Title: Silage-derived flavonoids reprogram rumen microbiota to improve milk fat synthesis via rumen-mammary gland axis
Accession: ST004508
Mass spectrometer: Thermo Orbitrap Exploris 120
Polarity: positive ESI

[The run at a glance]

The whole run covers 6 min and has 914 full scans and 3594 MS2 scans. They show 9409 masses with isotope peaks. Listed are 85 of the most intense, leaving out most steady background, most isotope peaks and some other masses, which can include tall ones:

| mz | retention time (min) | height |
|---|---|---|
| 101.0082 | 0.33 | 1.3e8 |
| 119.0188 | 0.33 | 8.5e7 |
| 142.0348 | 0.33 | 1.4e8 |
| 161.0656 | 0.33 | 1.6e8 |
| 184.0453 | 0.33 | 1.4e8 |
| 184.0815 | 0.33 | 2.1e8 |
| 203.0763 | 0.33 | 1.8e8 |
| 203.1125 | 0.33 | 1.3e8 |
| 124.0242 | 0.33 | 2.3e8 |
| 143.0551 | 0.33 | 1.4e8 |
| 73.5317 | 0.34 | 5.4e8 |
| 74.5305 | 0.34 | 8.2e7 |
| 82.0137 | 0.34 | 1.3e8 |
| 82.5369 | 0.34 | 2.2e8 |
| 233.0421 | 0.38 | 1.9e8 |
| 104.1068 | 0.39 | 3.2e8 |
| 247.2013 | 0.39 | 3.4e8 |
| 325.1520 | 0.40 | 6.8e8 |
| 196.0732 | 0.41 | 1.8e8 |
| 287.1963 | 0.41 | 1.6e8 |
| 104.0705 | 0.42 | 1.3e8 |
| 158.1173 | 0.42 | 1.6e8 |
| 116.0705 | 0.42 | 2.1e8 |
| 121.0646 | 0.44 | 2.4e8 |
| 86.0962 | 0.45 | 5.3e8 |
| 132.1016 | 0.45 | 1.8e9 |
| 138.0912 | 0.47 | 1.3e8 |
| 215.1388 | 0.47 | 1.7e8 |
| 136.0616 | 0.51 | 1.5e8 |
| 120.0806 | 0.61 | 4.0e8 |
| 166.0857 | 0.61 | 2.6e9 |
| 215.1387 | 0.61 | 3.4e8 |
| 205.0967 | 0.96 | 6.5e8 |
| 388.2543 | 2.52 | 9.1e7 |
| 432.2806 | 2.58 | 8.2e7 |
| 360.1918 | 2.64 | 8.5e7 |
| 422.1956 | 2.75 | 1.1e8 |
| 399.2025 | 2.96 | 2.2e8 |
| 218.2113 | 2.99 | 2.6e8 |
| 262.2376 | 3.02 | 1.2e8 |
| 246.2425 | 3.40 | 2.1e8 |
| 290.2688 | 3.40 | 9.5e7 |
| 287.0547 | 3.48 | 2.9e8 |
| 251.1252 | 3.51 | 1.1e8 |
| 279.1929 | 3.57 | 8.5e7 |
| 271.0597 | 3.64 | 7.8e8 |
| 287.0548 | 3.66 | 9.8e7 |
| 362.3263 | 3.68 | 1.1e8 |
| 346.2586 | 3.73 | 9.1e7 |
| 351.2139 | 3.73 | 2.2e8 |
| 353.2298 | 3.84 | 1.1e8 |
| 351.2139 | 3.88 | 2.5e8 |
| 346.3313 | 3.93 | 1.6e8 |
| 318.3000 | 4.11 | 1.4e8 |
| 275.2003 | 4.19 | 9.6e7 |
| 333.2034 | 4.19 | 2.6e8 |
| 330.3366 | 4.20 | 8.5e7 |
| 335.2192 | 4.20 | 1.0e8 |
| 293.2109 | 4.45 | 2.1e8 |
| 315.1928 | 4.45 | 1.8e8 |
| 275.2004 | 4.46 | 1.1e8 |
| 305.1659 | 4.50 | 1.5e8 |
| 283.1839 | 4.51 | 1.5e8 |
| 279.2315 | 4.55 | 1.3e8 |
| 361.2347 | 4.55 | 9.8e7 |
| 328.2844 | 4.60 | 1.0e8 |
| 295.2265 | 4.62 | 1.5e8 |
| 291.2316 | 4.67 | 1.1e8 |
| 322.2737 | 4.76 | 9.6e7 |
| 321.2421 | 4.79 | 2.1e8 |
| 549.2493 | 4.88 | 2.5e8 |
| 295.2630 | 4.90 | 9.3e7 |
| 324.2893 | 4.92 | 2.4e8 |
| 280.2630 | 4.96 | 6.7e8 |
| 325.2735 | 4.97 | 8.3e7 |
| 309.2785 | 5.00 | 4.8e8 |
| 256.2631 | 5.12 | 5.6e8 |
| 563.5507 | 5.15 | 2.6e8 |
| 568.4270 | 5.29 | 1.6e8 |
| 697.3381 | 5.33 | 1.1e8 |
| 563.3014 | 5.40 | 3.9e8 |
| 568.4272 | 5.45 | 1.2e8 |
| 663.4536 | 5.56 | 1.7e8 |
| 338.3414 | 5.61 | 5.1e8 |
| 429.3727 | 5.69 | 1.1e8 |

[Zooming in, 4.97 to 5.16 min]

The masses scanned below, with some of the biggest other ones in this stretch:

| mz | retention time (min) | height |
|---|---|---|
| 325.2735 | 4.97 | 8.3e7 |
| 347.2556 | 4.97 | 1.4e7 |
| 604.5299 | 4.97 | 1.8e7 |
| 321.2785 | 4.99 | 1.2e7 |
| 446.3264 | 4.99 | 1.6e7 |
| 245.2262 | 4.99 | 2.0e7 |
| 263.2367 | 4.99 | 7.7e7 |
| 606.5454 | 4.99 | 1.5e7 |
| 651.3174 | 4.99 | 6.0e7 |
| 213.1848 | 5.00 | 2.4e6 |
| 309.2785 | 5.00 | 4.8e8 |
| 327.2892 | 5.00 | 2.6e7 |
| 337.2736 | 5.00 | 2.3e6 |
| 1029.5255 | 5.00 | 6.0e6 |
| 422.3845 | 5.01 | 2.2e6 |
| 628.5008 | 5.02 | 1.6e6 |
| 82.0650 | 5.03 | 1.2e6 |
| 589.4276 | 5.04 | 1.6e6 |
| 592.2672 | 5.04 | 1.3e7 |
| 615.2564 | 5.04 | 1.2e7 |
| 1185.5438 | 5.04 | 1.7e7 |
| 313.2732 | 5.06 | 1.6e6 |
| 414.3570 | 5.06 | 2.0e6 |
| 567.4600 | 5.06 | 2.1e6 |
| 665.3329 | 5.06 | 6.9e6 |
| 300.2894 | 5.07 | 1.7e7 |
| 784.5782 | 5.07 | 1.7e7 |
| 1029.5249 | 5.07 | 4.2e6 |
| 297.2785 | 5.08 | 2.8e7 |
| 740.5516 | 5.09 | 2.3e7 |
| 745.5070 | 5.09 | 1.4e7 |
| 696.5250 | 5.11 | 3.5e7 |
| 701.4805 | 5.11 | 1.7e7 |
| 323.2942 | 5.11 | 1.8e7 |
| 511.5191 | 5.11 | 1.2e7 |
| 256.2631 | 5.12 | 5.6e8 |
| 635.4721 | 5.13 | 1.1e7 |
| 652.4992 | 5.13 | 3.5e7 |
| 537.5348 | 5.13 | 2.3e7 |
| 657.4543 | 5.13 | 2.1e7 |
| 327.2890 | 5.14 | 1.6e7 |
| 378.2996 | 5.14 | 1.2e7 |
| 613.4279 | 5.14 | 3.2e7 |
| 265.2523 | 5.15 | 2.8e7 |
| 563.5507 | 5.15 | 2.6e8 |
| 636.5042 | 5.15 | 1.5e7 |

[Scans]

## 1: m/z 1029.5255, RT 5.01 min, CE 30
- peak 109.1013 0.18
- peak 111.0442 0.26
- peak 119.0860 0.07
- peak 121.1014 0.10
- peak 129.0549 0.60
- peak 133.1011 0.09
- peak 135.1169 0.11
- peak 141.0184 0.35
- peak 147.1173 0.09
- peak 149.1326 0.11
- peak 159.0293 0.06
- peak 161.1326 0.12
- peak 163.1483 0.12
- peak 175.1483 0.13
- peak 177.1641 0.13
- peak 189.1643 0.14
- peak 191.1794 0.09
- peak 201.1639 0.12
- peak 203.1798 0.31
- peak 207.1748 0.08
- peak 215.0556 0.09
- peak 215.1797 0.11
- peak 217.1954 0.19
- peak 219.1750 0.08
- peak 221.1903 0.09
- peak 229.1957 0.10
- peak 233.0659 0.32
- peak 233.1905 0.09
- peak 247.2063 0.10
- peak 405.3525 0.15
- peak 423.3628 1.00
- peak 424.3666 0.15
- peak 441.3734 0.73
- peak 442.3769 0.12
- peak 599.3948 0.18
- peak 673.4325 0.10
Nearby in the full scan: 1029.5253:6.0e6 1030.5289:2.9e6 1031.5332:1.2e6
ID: 3-(4'O-Malonyl)Rha(1-2)Gal(1-2)GluA-Soyasaponenol B( NMR), CC1OC(OC2C(OC3C(OC4CCC5(C)C(CCC6(C)C5CC=C5C7CC(C)(C)CC(O)C7(C)CCC56C)C4(C)CO)OC(C(=O)O)C(O)C3O)OC(CO)C(O)C2O)C(O)C(O)C1OC(=O)CC(=O)O or a close isomer (C51H80O21, [M+H]+). Confidence 0.92. Class: Prenol lipids.
Assigned peaks: 109.1013 C8H13+; 111.0442 C6H7O2+; 119.0860 C9H11+; 121.1014 C9H13+; 129.0549 C6H9O3+; 133.1011 C10H13+; 135.1169 C10H15+; 141.0184 C6H5O4+; 147.1173 C11H15+; 149.1326 C11H17+; 159.0293 C6H7O5+; 161.1326 C12H17+; 163.1483 C12H19+; 175.1483 C13H19+; 177.1641 C13H21+; 189.1643 C14H21+; 191.1794 C14H23+; 201.1639 C15H21+; 203.1798 C15H23+; 207.1748 C14H23O+; 215.0556 C9H11O6+; 215.1797 C16H23+; 217.1954 C16H25+; 219.1750 C15H23O+; 221.1903 C15H25O+; 229.1957 C17H25+; 233.0659 C9H13O7+; 233.1905 C16H25O+; 247.2063 C17H27O+; 405.3525 C30H45+; 423.3628 C30H47O+; 441.3734 C30H49O2+; 599.3948 C36H55O7+; 673.4325 C39H61O9+
Ranked candidates for C51H80O21 [M+H]+: 0.13 3-(4'O-Malonyl)Rha(1-2)Gal(1-2)GluA-Soyasaponenol B( NMR), CC1OC(OC2C(OC3C(OC4CCC5(C)C(CCC6(C)C5CC=C5C7CC(C)(C)CC(O)C7(C)CCC56C)C4(C)CO)OC(C(=O)O)C(O)C3O)OC(CO)C(O)C2O)C(O)C(O)C1OC(=O)CC(=O)O; 0.04 Pisumsaponin I, CC1OC(OC2C(OC3C(OC4CCC5(C)C(CCC6(C)C5CC=C5C7CC(C)(C)CC(OC(=O)CC(=O)O)C7(C)CCC56C)C4(C)CO)OC(C(=O)O)C(O)C3O)OC(CO)C(O)C2O)C(O)C(O)C1O; 0.83 other

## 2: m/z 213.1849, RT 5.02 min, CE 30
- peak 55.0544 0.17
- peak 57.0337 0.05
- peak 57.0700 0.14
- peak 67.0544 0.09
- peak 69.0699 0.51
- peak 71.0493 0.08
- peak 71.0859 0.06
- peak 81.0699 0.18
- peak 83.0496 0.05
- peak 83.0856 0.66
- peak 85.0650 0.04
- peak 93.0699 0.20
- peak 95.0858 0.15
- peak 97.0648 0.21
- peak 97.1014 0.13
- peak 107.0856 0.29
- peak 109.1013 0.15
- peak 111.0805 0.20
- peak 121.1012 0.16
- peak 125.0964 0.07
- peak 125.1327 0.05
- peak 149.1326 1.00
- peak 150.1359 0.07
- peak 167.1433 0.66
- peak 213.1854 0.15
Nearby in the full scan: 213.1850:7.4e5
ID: Ion formula C13H25O2+; adduct and structure open. Confidence 1.00.
Assigned peaks: 55.0544 C4H7+; 57.0337 C3H5O+; 57.0700 C4H9+; 67.0544 C5H7+; 69.0699 C5H9+; 71.0493 C4H7O+; 71.0859 C5H11+; 81.0699 C6H9+; 83.0496 C5H7O+; 83.0856 C6H11+; 85.0650 C5H9O+; 93.0699 C7H9+; 95.0858 C7H11+; 97.0648 C6H9O+; 97.1014 C7H13+; 107.0856 C8H11+; 109.1013 C8H13+; 111.0805 C7H11O+; 125.0964 C8H13O+; 125.1327 C9H17+; 149.1326 C11H17+; 167.1433 C11H19O+; 213.1854 C13H25O2+ (precursor)

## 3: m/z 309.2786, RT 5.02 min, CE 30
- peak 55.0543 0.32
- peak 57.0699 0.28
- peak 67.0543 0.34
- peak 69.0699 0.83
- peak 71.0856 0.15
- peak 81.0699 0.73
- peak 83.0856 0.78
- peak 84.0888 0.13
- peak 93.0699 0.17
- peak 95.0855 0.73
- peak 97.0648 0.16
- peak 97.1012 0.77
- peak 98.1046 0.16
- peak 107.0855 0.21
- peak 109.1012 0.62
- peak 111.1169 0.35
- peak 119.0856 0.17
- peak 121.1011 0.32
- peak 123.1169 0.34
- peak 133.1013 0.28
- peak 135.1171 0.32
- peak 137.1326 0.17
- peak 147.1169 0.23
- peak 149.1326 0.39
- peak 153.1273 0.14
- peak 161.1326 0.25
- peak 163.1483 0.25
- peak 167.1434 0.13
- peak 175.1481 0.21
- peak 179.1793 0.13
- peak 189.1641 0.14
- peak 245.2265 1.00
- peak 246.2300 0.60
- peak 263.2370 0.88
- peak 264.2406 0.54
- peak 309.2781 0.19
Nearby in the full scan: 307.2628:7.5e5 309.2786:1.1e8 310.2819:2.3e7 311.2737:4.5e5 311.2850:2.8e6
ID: Ion formula C20H37O2+; adduct and structure open. Confidence 1.00. Class: Fatty Acyls.
Assigned peaks: 55.0543 C4H7+; 57.0699 C4H9+; 67.0543 C5H7+; 69.0699 C5H9+; 71.0856 C5H11+; 81.0699 C6H9+; 83.0856 C6H11+; 93.0699 C7H9+; 95.0855 C7H11+; 97.0648 C6H9O+; 97.1012 C7H13+; 107.0855 C8H11+; 109.1012 C8H13+; 111.1169 C8H15+; 119.0856 C9H11+; 121.1011 C9H13+; 123.1169 C9H15+; 133.1013 C10H13+; 135.1171 C10H15+; 137.1326 C10H17+; 147.1169 C11H15+; 149.1326 C11H17+; 153.1273 C10H17O+; 161.1326 C12H17+; 163.1483 C12H19+; 167.1434 C11H19O+; 179.1793 C13H23+; 245.2265 C18H29+; 263.2370 C18H31O+; 309.2781 C20H37O2+ (precursor)

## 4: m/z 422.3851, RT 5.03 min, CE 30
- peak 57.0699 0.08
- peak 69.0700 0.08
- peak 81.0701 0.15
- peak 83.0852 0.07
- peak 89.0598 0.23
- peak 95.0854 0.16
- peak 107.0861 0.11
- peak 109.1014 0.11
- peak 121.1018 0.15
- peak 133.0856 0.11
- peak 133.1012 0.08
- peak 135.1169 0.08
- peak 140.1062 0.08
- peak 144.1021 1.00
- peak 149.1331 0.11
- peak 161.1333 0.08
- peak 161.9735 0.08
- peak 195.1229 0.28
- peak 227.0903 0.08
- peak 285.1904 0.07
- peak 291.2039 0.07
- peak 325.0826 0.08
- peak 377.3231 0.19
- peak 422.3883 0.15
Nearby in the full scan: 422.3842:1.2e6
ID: Low-mass fragments fit 149.1331 C11H17+, 144.1021 C7H14NO2+, 135.1169 C10H15+, 133.1012 C10H13+, 121.1018 C9H13+, 109.1014 C8H13+, 107.0861 C8H11+, 95.0854 C7H11+, 89.0598 C4H9O2+, 83.0852 C6H11+, 81.0701 C6H9+, 69.0700 C5H9+, 57.0699 C4H9+. No confident formula. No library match.

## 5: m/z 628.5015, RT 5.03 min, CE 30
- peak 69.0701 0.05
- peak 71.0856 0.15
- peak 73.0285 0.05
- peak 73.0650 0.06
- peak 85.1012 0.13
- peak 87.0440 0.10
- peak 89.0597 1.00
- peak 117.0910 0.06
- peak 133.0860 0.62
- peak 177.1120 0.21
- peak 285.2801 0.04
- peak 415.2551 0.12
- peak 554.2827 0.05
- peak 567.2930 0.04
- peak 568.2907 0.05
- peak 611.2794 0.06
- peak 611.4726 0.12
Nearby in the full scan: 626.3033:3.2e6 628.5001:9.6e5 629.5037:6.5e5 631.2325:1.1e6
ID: Level 3: related to the [M+NH4]+ ion of Polidocanol, CCCCCCCCCCCCOCCOCCOCCOCCOCCOCCOCCOCCOCCO, with +C2H4 (+28.0313 Da). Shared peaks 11, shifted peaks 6. Ion C32H70NO10+, neutral C32H66O10. Probably C2H4 more (chain two carbons longer, or two methyls); the site is not known. The formula is firmer than the structure.
Assigned peaks: 69.0701 C5H9+; 71.0856 C5H11+; 73.0650 C4H9O+; 85.1012 C6H13+; 87.0440 C4H7O2+; 89.0597 C4H9O2+; 117.0910 C6H13O2+; 133.0860 C6H13O3+; 177.1120 C8H17O4+; 415.2551 C18H39O10+; 611.4726 C32H67O10+

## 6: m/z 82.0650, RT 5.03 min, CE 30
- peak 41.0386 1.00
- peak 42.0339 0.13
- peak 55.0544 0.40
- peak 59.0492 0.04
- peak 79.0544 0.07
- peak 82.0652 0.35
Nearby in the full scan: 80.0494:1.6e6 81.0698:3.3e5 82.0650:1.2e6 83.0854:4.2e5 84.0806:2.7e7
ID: Ion formula C5H8N+; adduct and structure open. Confidence 0.99.
Assigned peaks: 41.0386 C3H5+; 42.0339 C2H4N+; 55.0544 C4H7+; 82.0652 C5H8N+ (precursor)

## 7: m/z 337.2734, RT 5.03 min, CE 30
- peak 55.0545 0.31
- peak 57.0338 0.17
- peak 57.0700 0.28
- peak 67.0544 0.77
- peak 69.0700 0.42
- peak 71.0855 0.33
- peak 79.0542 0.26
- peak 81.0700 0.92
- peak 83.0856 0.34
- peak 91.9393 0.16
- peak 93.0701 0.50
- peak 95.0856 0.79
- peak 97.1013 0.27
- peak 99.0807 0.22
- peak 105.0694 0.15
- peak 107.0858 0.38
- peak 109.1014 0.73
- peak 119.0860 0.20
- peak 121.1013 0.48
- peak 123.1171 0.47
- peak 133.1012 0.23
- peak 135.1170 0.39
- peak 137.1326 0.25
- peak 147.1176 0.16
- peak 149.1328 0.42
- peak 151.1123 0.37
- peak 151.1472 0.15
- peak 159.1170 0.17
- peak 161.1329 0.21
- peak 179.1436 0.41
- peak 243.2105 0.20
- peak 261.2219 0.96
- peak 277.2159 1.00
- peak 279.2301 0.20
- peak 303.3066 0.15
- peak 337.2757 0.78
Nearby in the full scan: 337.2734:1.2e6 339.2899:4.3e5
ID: Ion formula C21H37O3+; adduct and structure open. Confidence 0.98.
Assigned peaks: 55.0545 C4H7+; 57.0338 C3H5O+; 57.0700 C4H9+; 67.0544 C5H7+; 69.0700 C5H9+; 71.0855 C5H11+; 79.0542 C6H7+; 81.0700 C6H9+; 83.0856 C6H11+; 93.0701 C7H9+; 95.0856 C7H11+; 97.1013 C7H13+; 99.0807 C6H11O+; 105.0694 C8H9+; 107.0858 C8H11+; 109.1014 C8H13+; 119.0860 C9H11+; 121.1013 C9H13+; 123.1171 C9H15+; 133.1012 C10H13+; 135.1170 C10H15+; 137.1326 C10H17+; 147.1176 C11H15+; 149.1328 C11H17+; 151.1123 C10H15O+; 151.1472 C11H19+; 159.1170 C12H15+; 161.1329 C12H17+; 179.1436 C12H19O+; 243.2105 C18H27+; 261.2219 C18H29O+; 277.2159 C18H29O2+; 337.2757 C21H37O3+ (precursor)

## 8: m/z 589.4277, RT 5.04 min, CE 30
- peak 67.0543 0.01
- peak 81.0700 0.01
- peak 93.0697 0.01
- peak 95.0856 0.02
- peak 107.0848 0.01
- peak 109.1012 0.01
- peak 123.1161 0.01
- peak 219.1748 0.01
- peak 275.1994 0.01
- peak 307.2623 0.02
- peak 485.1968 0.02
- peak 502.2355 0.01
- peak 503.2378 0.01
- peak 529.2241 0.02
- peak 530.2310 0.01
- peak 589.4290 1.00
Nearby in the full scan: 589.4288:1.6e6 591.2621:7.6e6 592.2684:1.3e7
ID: Low-mass fragments fit 109.1012 C8H13+, 95.0856 C7H11+, 93.0697 C7H9+, 81.0700 C6H9+, 67.0543 C5H7+. No confident formula. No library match.

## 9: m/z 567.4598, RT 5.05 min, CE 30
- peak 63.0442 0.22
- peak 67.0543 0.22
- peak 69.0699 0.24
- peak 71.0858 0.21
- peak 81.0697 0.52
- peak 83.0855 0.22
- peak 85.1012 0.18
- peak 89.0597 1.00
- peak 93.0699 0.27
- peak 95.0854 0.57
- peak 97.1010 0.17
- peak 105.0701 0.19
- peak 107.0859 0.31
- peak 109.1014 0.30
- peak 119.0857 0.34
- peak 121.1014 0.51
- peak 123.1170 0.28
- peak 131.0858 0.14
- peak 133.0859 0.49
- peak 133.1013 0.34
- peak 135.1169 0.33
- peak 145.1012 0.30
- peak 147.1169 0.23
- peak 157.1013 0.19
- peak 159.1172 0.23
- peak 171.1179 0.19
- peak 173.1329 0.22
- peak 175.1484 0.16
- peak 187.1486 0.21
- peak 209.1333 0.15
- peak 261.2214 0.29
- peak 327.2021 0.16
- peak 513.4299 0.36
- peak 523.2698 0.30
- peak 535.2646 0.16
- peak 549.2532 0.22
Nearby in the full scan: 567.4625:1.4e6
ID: Neutral losses: 3 H2O to 513.4299. Low-mass fragments fit 173.1329 C13H17+, 159.1172 C12H15+, 157.1013 C12H13+, 147.1169 C11H15+, 145.1012 C11H13+, 135.1169 C10H15+, 133.1013 C10H13+, 133.0859 C6H13O3+, 131.0858 C10H11+, 123.1170 C9H15+, 121.1014 C9H13+, 119.0857 C9H11+, 109.1014 C8H13+, 107.0859 C8H11+, 105.0701 C8H9+, 97.1010 C7H13+, 95.0854 C7H11+, 93.0699 C7H9+, 89.0597 C4H9O2+, 85.1012 C6H13+, 83.0855 C6H11+, 81.0697 C6H9+, 71.0858 C5H11+, 69.0699 C5H9+, 67.0543 C5H7+, 63.0442 C2H7O2+. No confident formula. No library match.

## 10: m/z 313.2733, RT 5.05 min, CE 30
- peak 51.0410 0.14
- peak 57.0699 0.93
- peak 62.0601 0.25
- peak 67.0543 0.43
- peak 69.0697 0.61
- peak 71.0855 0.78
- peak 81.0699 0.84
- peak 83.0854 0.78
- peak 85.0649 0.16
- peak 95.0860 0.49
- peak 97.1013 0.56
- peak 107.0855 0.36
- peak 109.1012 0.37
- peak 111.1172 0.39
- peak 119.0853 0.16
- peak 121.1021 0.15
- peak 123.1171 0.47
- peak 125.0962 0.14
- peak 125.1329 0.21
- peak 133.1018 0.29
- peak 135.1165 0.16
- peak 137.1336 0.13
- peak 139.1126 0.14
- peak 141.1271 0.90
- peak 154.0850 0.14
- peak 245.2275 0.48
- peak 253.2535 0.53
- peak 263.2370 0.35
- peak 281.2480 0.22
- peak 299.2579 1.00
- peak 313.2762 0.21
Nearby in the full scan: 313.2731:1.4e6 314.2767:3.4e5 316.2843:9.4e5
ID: C19H37O3+; most likely C19H36O3 as [M+H]+. No structure assigned. Confidence 0.97. Class: Fatty Acyls.
Assigned peaks: 57.0699 C4H9+; 67.0543 C5H7+; 69.0697 C5H9+; 71.0855 C5H11+; 81.0699 C6H9+; 83.0854 C6H11+; 85.0649 C5H9O+; 95.0860 C7H11+; 97.1013 C7H13+; 107.0855 C8H11+; 109.1012 C8H13+; 111.1172 C8H15+; 119.0853 C9H11+; 121.1021 C9H13+; 123.1171 C9H15+; 125.0962 C8H13O+; 125.1329 C9H17+; 133.1018 C10H13+; 135.1165 C10H15+; 139.1126 C9H15O+; 141.1271 C9H17O+; 253.2535 C17H33O+; 263.2370 C18H31O+; 281.2480 C18H33O2+; 299.2579 C18H35O3+; 313.2762 C19H37O3+ (precursor)
Ranked candidates for C19H36O3 [M+H]+: 0.27 Methyl 10-oxooctadecanoate, CCCCCCCCC(=O)CCCCCCCCC(=O)OC; 0.73 other

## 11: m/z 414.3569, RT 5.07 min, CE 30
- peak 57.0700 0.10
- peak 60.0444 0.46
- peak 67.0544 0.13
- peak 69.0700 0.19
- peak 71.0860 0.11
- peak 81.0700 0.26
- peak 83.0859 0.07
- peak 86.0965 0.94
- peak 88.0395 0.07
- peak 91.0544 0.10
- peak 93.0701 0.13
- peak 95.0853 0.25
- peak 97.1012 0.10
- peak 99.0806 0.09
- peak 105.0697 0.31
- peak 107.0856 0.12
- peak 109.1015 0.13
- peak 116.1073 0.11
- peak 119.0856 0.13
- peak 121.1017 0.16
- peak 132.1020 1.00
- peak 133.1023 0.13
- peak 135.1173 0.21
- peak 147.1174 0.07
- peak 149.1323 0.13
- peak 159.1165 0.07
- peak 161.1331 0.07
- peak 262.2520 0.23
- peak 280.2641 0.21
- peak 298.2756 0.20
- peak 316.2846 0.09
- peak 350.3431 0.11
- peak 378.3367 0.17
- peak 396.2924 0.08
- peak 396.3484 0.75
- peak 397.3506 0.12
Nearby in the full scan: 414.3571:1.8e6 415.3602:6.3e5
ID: Ion formula C24H48NO4+; adduct and structure open. Confidence 0.96. Class: Carboxylic acids and derivatives.
Assigned peaks: 57.0700 C4H9+; 60.0444 C2H6NO+; 67.0544 C5H7+; 69.0700 C5H9+; 71.0860 C5H11+; 81.0700 C6H9+; 83.0859 C6H11+; 86.0965 C5H12N+; 88.0395 C3H6NO2+; 91.0544 C7H7+; 93.0701 C7H9+; 95.0853 C7H11+; 97.1012 C7H13+; 99.0806 C6H11O+; 105.0697 C8H9+; 107.0856 C8H11+; 109.1015 C8H13+; 116.1073 C6H14NO+; 119.0856 C9H11+; 121.1017 C9H13+; 132.1020 C6H14NO2+; 135.1173 C10H15+; 147.1174 C11H15+; 149.1323 C11H17+; 159.1165 C12H15+; 161.1331 C12H17+; 280.2641 C18H34NO+; 316.2846 C18H38NO3+; 350.3431 C23H44NO+; 378.3367 C24H44NO2+; 396.3484 C24H46NO3+

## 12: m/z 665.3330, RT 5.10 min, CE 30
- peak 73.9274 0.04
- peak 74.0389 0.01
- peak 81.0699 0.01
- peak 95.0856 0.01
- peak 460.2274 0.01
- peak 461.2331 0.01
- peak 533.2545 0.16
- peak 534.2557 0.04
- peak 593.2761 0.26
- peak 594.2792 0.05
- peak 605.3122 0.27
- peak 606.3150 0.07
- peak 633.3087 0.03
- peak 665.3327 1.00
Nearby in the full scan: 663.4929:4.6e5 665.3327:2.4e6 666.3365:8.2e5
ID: Best ion formula, uncertain: C39H45N4O6+. Confidence 0.54.
Assigned peaks: 81.0699 C6H9+; 95.0856 C7H11+; 460.2274 C32H30NO2+; 533.2545 C33H33N4O3+; 593.2761 C35H37N4O5+; 605.3122 C37H41N4O4+; 633.3087 C38H41N4O5+; 665.3327 C39H45N4O6+ (precursor)
Ranked candidates for C39H44N4O6 [M+H]+: 0.14 CC=CCOC(=O)CCC1C2=C3c4[nH]c(c(C)c4C(=O)C3C(=O)OC)C=c3[nH]c(c(C=O)c3CC)=Cc3[nH]c(c(C)c3CC)C=C(N2)C1C; 0.07 C=CC1=C2C=c3[nH]c(c(CC)c3C)=Cc3[nH]c4c(c3C)C(=O)C(C(=O)OC)C4=C3NC(=CC(=C1C)[NH+]2[O-])C(C)C3CCC(=O)OCC=CC; 0.06 C=Cc1c2[nH]c(c1C)C=C1NC(=C3C4=C(C(=O)C3C(=O)OC)C(C)=C(C=c3[nH]c(c(C)c3CC)=C2)[NH+]4[O-])C(CCC(=O)OCC=CC)C1C; 0.04 C=Cc1c2[nH]c(c1C)C=C1C(C)C(CCC(=O)OCC=CC)C(=C3c4[nH]c(c(C)c4C(=O)C3C(=O)OC)C=c3[nH]c(c(C)c3CC)=C2)[NH+]1[O-]; 0.69 other

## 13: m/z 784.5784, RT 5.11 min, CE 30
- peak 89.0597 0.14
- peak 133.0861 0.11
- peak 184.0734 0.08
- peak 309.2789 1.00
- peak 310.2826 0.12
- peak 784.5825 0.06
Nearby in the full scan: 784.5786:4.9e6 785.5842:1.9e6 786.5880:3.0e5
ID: C40H82NO13+; most likely C40H78O13 as [M+NH4]+. No structure assigned. Confidence 0.98.
Assigned peaks: 89.0597 C4H9O2+; 133.0861 C6H13O3+; 309.2789 C20H37O2+; 784.5825 C40H82NO13+ (precursor)
Ranked candidates for C40H78O13 [M+NH4]+: 0.20 CCCCCCCCC=CCCCCCCCC(=O)OCCOCCOCCOCCOCCOCCOCCOCCOCCOCCOCCO (in silico); 0.80 other

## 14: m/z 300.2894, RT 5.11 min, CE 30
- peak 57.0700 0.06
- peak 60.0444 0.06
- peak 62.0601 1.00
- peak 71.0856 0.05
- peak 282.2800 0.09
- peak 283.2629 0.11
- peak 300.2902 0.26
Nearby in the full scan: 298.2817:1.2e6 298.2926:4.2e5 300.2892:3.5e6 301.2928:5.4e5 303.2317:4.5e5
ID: Level 2: Palmitoylethanolamide | C18H37NO2 | [M+H]+ | C(CCCCCCCCCCC)CCCC(=O)NCCO Branching and double-bond position are not determined by this spectrum. Belongs to Organic acids and derivatives / Carboximidic acids and derivatives.
Assigned peaks: 57.0700 C4H9+; 62.0601 C2H8NO+; 71.0856 C5H11+; 282.2800 C18H36NO+; 283.2629 C18H35O2+; 300.2902 C18H38NO2+ (precursor)

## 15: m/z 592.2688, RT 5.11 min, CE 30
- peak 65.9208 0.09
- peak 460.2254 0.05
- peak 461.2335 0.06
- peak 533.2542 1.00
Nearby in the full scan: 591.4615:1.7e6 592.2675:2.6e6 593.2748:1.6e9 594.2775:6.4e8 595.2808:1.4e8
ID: No confident formula. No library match. The spectrum may be mixed.

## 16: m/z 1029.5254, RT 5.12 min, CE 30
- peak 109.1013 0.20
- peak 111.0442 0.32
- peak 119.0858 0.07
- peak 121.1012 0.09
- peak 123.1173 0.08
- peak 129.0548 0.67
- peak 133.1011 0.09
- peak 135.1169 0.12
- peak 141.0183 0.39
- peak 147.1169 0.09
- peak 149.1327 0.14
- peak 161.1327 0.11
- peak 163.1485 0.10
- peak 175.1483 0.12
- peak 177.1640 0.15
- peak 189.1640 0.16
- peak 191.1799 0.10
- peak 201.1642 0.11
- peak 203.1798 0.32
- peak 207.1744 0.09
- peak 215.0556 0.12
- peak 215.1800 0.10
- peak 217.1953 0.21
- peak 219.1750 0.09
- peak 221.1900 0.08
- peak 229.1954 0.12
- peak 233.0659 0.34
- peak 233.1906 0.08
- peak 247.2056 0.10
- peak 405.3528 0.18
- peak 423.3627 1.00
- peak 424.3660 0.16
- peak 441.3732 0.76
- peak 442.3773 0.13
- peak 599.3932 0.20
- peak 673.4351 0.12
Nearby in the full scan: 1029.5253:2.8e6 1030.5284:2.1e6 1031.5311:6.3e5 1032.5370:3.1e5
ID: 3-(4'O-Malonyl)Rha(1-2)Gal(1-2)GluA-Soyasaponenol B( NMR), CC1OC(OC2C(OC3C(OC4CCC5(C)C(CCC6(C)C5CC=C5C7CC(C)(C)CC(O)C7(C)CCC56C)C4(C)CO)OC(C(=O)O)C(O)C3O)OC(CO)C(O)C2O)C(O)C(O)C1OC(=O)CC(=O)O or a close isomer (C51H80O21, [M+H]+). Confidence 0.92. Class: Prenol lipids.
Assigned peaks: 109.1013 C8H13+; 111.0442 C6H7O2+; 119.0858 C9H11+; 121.1012 C9H13+; 123.1173 C9H15+; 129.0548 C6H9O3+; 133.1011 C10H13+; 135.1169 C10H15+; 141.0183 C6H5O4+; 147.1169 C11H15+; 149.1327 C11H17+; 161.1327 C12H17+; 163.1485 C12H19+; 175.1483 C13H19+; 177.1640 C13H21+; 189.1640 C14H21+; 191.1799 C14H23+; 201.1642 C15H21+; 203.1798 C15H23+; 207.1744 C14H23O+; 215.0556 C9H11O6+; 215.1800 C16H23+; 217.1953 C16H25+; 219.1750 C15H23O+; 221.1900 C15H25O+; 229.1954 C17H25+; 233.0659 C9H13O7+; 233.1906 C16H25O+; 247.2056 C17H27O+; 405.3528 C30H45+; 423.3627 C30H47O+; 441.3732 C30H49O2+; 599.3932 C36H55O7+; 673.4351 C32H65O14+
Ranked candidates for C51H80O21 [M+H]+: 0.13 3-(4'O-Malonyl)Rha(1-2)Gal(1-2)GluA-Soyasaponenol B( NMR), CC1OC(OC2C(OC3C(OC4CCC5(C)C(CCC6(C)C5CC=C5C7CC(C)(C)CC(O)C7(C)CCC56C)C4(C)CO)OC(C(=O)O)C(O)C3O)OC(CO)C(O)C2O)C(O)C(O)C1OC(=O)CC(=O)O; 0.04 Pisumsaponin I, CC1OC(OC2C(OC3C(OC4CCC5(C)C(CCC6(C)C5CC=C5C7CC(C)(C)CC(OC(=O)CC(=O)O)C7(C)CCC56C)C4(C)CO)OC(C(=O)O)C(O)C3O)OC(CO)C(O)C2O)C(O)C(O)C1O; 0.83 other

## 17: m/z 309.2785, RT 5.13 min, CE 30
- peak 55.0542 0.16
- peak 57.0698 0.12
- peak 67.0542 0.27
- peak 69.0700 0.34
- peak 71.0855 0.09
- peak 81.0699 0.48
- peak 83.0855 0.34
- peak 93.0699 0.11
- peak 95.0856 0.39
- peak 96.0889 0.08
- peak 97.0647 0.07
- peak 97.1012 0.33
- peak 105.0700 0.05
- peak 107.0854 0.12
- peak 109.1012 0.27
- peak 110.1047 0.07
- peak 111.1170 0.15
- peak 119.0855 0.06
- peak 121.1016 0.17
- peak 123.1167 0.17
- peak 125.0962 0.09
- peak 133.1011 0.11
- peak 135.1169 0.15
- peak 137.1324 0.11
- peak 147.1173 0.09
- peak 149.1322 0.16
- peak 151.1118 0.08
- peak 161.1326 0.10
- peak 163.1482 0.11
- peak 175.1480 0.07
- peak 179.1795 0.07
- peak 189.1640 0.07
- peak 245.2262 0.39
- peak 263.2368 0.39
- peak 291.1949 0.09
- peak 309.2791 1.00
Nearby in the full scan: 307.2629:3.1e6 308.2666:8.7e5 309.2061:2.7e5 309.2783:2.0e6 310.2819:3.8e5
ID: Level 3: C20H36O2 | [M+H]+ | FA 18:2 ethyl ester or isomer.
Assigned peaks: 81.0699 C6H9+; 83.0855 C6H11+; 93.0699 C7H9+; 95.0856 C7H11+; 97.0647 C6H9O+; 97.1012 C7H13+; 105.0700 C8H9+; 107.0854 C8H11+; 109.1012 C8H13+; 111.1170 C8H15+; 119.0855 C9H11+; 121.1016 C9H13+; 123.1167 C9H15+; 125.0962 C8H13O+; 133.1011 C10H13+; 135.1169 C10H15+; 137.1324 C10H17+; 147.1173 C11H15+; 149.1322 C11H17+; 151.1118 C10H15O+; 161.1326 C12H17+; 163.1482 C12H19+; 179.1795 C13H23+; 245.2262 C18H29+; 263.2368 C18H31O+; 309.2791 C20H37O2+ (precursor)

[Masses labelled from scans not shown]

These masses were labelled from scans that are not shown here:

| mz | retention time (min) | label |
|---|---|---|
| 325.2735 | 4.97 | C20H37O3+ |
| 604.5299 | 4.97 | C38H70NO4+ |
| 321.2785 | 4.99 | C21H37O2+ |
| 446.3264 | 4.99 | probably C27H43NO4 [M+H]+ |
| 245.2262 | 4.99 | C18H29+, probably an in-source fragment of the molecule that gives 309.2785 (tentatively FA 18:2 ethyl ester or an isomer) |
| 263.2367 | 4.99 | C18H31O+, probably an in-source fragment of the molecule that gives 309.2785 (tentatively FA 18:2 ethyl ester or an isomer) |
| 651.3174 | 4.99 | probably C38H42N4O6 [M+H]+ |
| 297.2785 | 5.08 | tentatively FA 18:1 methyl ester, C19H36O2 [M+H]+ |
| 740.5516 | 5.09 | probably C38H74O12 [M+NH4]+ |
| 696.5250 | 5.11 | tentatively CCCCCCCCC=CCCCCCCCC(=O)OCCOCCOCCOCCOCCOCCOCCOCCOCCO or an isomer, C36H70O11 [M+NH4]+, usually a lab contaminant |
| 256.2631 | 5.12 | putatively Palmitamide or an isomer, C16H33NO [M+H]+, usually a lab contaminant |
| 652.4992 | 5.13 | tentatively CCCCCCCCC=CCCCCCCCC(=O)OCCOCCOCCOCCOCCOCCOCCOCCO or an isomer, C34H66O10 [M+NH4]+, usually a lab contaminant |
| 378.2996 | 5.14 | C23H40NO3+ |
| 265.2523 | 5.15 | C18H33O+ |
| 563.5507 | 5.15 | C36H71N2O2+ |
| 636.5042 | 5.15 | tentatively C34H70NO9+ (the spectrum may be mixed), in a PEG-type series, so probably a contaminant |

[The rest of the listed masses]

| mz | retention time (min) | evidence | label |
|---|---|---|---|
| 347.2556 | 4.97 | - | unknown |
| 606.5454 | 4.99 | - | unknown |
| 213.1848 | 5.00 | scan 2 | C13H25O2+ |
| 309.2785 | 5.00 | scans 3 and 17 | tentatively FA 18:2 ethyl ester or an isomer, C20H36O2 [M+H]+ |
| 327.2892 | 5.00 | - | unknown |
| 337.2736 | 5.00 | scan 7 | C21H37O3+ |
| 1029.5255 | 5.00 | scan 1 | 3-(4'O-Malonyl)Rha(1-2)Gal(1-2)GluA-Soyasaponenol B( NMR) or an isomer, C51H80O21 [M+H]+ |
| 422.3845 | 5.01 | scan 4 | unknown |
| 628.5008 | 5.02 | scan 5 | probably C32H66O10 [M+NH4]+ |
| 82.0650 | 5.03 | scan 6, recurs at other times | C5H8N+ (perhaps background, or a peak's tail) |
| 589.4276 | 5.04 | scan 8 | unknown |
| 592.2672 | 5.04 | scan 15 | unknown |
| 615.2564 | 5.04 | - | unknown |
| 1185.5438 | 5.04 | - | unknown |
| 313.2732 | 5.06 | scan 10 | probably C19H36O3 [M+H]+ |
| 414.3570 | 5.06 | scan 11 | C24H48NO4+ |
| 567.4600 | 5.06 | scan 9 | unknown |
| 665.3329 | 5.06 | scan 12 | tentatively C39H45N4O6+ |
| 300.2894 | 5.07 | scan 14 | putatively Palmitoylethanolamide or an isomer, C18H37NO2 [M+H]+ |
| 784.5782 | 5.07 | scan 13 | probably C40H78O13 [M+NH4]+ |
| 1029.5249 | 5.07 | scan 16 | 3-(4'O-Malonyl)Rha(1-2)Gal(1-2)GluA-Soyasaponenol B( NMR) or an isomer, C51H80O21 [M+H]+ |
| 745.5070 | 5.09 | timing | probably [M+Na]+ of the molecule that gives 740.5516 (C38H74O12) |
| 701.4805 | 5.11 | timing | probably [M+Na]+ of the molecule that gives 696.5250 (C36H70O11), usually a lab contaminant |
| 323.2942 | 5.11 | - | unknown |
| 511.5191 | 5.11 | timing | probably [2M+H]+ of the molecule that gives 256.2631 (putatively Palmitamide or an isomer), usually a lab contaminant |
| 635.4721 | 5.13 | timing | probably [M+H]+ of the molecule that gives 652.4992 (C34H66O10), usually a lab contaminant |
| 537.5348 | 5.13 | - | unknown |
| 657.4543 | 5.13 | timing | probably [M+Na]+ of the molecule that gives 652.4992 (C34H66O10), usually a lab contaminant |
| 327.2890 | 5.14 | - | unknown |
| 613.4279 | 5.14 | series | probably a PEG-type polymer or detergent, one of a series with steps of C2H4O |

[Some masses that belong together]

- At 5.00 min, 3 masses probably come from one molecule, tentatively FA 18:2 ethyl ester or an isomer (C20H36O2): 309.2785 [M+H]+, 245.2262 fragment and 263.2367 fragment.
- At 5.09 min, 2 masses probably come from one molecule, C38H74O12: 740.5516 [M+NH4]+ and 745.5070 [M+Na]+.
- At 5.11 min, 2 masses probably come from one molecule, tentatively CCCCCCCCC=CCCCCCCCC(=O)OCCOCCOCCOCCOCCOCCOCCOCCOCCO or an isomer (C36H70O11), usually a lab contaminant: 696.5250 [M+NH4]+ and 701.4805 [M+Na]+.
- At 5.12 min, 2 masses probably come from one molecule, putatively Palmitamide or an isomer (C16H33NO), usually a lab contaminant: 256.2631 [M+H]+ and 511.5191 [2M+H]+.
- At 5.13 min, 3 masses probably come from one molecule, tentatively CCCCCCCCC=CCCCCCCCC(=O)OCCOCCOCCOCCOCCOCCOCCOCCO or an isomer (C34H66O10), usually a lab contaminant: 652.4992 [M+NH4]+, 635.4721 [M+H]+ and 657.4543 [M+Na]+.